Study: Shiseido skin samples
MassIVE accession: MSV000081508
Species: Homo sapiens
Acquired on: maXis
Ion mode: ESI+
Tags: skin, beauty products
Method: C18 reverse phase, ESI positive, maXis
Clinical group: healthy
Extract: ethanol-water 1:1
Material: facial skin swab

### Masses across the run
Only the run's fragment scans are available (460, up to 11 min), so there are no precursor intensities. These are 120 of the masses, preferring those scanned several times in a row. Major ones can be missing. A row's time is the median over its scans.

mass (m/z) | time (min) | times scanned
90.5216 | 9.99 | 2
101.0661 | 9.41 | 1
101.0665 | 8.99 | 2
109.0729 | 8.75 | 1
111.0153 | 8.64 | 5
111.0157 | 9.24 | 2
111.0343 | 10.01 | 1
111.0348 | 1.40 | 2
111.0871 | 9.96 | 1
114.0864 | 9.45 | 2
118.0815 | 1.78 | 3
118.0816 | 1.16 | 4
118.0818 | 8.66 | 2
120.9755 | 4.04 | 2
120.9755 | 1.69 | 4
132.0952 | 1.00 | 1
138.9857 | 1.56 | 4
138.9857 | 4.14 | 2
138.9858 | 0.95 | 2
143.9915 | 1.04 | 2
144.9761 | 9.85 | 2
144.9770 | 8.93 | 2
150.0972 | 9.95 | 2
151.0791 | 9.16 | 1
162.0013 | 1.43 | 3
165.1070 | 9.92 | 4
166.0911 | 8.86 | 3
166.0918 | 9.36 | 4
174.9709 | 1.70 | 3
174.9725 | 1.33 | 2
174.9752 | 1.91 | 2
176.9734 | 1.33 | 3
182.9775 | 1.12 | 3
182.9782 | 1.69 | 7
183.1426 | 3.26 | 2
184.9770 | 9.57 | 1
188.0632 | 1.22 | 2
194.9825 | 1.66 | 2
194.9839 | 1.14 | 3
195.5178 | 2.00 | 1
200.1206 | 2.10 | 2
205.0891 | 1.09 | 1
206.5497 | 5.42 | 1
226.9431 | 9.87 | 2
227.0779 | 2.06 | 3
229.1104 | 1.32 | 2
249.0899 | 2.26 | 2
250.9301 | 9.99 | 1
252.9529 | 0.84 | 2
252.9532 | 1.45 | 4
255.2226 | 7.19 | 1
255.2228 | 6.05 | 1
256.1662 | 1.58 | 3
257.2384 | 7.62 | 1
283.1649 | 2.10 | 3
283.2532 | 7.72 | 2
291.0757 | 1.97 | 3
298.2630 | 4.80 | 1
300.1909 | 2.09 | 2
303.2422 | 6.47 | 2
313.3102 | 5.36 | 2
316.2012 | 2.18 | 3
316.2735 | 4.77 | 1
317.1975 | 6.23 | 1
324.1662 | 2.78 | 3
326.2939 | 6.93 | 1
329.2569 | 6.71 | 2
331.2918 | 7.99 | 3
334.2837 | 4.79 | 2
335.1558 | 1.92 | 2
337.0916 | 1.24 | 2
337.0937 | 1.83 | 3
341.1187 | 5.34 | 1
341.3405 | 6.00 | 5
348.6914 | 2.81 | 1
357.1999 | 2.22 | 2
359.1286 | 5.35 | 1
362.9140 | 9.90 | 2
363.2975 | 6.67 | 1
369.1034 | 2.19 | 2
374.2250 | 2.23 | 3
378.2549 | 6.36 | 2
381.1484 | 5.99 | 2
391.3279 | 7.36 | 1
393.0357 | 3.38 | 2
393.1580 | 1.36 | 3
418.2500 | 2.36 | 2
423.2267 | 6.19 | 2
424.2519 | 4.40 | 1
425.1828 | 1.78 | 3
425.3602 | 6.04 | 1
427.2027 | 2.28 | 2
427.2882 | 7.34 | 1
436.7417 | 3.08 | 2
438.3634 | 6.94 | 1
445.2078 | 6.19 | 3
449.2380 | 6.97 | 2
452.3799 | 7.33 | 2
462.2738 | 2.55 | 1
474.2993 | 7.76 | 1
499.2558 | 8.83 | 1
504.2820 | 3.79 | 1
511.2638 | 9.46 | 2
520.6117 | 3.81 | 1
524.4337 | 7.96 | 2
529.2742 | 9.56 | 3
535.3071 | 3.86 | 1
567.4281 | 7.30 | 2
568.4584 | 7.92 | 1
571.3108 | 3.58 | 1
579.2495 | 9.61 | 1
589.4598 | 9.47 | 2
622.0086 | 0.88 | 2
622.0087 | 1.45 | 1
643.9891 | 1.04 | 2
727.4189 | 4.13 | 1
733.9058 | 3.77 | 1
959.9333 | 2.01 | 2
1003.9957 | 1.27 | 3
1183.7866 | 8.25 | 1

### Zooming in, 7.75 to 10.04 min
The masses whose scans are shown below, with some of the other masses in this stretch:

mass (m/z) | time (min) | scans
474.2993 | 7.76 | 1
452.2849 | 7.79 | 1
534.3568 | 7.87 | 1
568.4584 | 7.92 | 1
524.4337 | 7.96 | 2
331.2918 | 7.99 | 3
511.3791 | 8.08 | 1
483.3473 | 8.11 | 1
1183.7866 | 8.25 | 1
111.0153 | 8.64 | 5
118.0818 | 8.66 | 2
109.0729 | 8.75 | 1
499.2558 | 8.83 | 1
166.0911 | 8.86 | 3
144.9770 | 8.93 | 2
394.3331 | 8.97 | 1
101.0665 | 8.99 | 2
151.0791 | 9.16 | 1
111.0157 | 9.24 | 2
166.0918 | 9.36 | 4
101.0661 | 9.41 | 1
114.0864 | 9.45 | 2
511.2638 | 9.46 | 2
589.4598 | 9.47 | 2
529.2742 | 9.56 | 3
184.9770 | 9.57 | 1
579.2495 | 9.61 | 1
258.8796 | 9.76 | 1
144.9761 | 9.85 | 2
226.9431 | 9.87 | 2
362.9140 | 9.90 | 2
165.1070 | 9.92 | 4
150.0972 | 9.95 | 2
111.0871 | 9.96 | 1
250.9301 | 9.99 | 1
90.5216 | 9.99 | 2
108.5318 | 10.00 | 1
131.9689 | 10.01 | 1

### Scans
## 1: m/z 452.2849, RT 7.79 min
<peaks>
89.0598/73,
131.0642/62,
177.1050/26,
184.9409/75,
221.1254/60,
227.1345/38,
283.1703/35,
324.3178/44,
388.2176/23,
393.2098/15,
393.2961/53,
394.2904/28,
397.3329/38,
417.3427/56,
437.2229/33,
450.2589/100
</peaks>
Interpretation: Mass differences fit C3H9N to 393.2098. Fragments with one fitting formula: 89.0598 C4H9O2+. No confident formula. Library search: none.

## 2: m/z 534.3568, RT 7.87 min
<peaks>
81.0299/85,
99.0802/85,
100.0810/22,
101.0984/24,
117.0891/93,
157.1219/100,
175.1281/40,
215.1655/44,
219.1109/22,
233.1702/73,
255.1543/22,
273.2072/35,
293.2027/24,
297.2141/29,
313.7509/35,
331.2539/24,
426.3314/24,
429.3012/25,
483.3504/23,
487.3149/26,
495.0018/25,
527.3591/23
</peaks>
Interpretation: No confident formula. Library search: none.

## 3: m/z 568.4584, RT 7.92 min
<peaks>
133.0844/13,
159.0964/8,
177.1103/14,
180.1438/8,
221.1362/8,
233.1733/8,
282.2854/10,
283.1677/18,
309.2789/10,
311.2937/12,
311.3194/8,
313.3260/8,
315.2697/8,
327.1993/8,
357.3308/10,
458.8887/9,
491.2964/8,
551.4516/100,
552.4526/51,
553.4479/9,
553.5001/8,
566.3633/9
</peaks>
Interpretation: Tentative composition C33H62NO6+. This spectrum alone may not be enough to confirm it. Estimated probability 0.65.
Peak formulas, by exact mass: 311.2937 C20H39O2+; 309.2789 C20H37O2+; 283.1677 C19H23O2+; 233.1733 C12H25O4+

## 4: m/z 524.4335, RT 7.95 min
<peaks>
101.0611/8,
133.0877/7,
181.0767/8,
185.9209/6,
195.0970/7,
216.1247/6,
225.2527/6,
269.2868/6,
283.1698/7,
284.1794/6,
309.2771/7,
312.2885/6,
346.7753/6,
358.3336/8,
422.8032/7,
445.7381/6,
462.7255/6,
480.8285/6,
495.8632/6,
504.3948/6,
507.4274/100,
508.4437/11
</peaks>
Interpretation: Ranked ion formulas (unconfirmed): C31H58NO5+, score 0.32. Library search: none.

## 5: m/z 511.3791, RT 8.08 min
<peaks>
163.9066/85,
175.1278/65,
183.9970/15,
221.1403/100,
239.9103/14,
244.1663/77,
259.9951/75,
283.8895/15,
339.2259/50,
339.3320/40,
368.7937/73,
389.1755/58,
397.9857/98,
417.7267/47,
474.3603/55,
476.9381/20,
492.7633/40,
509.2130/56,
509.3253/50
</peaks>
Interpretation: Tentative composition C33H51O4+. This scan alone may not settle the call.

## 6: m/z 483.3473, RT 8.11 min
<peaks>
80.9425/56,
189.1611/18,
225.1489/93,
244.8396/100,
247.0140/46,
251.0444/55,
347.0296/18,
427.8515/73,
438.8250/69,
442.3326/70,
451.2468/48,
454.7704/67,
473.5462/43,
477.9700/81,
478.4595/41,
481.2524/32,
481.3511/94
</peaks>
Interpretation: Tentative composition C26H52KO5+. This ion alone may not settle the call.

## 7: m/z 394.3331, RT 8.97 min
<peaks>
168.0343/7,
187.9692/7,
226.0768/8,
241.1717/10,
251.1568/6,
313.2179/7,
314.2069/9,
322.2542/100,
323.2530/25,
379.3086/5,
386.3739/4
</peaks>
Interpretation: Ranked ion formulas (unconfirmed): C24H44NO3+, score 0.18. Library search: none.

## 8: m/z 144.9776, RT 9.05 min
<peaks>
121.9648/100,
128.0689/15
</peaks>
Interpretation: Reads as inorganic or metal-containing ion. This scan alone may not settle the call. Estimated probability 0.63.

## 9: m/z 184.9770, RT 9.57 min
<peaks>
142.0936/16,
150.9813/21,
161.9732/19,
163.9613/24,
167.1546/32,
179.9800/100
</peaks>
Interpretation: Reads as inorganic or metal-containing ion. This scan alone may not settle the call. Estimated probability 0.74.

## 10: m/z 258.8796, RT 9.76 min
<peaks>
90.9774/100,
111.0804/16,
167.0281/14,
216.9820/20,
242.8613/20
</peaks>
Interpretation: Reads as inorganic or metal-containing ion. This scan alone may not settle the call. Estimated probability 0.66.

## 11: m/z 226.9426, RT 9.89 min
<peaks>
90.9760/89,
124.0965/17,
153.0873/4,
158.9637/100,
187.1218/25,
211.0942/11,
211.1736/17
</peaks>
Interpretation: Reads as inorganic or metal-containing ion. This scan alone may not settle the call. Estimated probability 0.76.

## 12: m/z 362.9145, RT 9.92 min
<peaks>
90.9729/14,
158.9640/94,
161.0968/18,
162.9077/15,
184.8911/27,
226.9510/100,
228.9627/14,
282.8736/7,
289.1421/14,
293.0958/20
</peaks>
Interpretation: Reads as inorganic or metal-containing ion. This scan alone may not settle the call. Estimated probability 0.75.

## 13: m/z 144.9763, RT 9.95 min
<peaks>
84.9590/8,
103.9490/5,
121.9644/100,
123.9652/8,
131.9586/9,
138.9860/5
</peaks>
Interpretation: Reads as inorganic or metal-containing ion. Estimated probability 0.80.

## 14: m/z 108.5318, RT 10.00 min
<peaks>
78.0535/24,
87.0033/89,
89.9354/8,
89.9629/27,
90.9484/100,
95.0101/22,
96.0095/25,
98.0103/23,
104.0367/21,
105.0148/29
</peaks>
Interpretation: No confident formula. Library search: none.

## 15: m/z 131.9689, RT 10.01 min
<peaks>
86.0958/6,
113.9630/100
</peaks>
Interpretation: Reads as inorganic or metal-containing ion. Estimated probability 0.80.

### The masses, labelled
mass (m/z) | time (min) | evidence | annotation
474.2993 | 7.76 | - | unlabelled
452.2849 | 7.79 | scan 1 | unlabelled
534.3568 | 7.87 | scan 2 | unlabelled
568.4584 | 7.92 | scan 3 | tentatively C33H62NO6+
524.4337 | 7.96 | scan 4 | unlabelled
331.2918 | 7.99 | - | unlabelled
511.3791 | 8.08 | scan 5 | tentatively C33H51O4+
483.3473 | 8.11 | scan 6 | tentatively C26H52KO5+
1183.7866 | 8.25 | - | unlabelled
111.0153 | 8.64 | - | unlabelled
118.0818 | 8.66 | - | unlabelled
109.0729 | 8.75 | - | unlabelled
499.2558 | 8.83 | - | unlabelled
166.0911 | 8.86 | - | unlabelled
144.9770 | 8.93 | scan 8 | probably an inorganic or metal-containing ion
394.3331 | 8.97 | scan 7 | unlabelled
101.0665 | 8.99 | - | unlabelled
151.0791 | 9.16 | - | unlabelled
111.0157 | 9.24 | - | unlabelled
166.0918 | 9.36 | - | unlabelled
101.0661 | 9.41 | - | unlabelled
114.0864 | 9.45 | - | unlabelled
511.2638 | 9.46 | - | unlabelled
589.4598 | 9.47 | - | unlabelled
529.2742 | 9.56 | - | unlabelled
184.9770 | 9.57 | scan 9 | probably an inorganic or metal-containing ion
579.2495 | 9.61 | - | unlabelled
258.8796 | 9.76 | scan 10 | probably an inorganic or metal-containing ion
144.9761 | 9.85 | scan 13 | probably an inorganic or metal-containing ion
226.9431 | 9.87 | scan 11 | probably an inorganic or metal-containing ion
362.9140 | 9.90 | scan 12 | probably an inorganic or metal-containing ion
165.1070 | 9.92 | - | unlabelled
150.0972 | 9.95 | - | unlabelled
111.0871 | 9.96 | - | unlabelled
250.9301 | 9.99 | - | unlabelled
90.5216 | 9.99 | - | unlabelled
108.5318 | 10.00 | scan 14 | unlabelled
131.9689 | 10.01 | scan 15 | probably an inorganic or metal-containing ion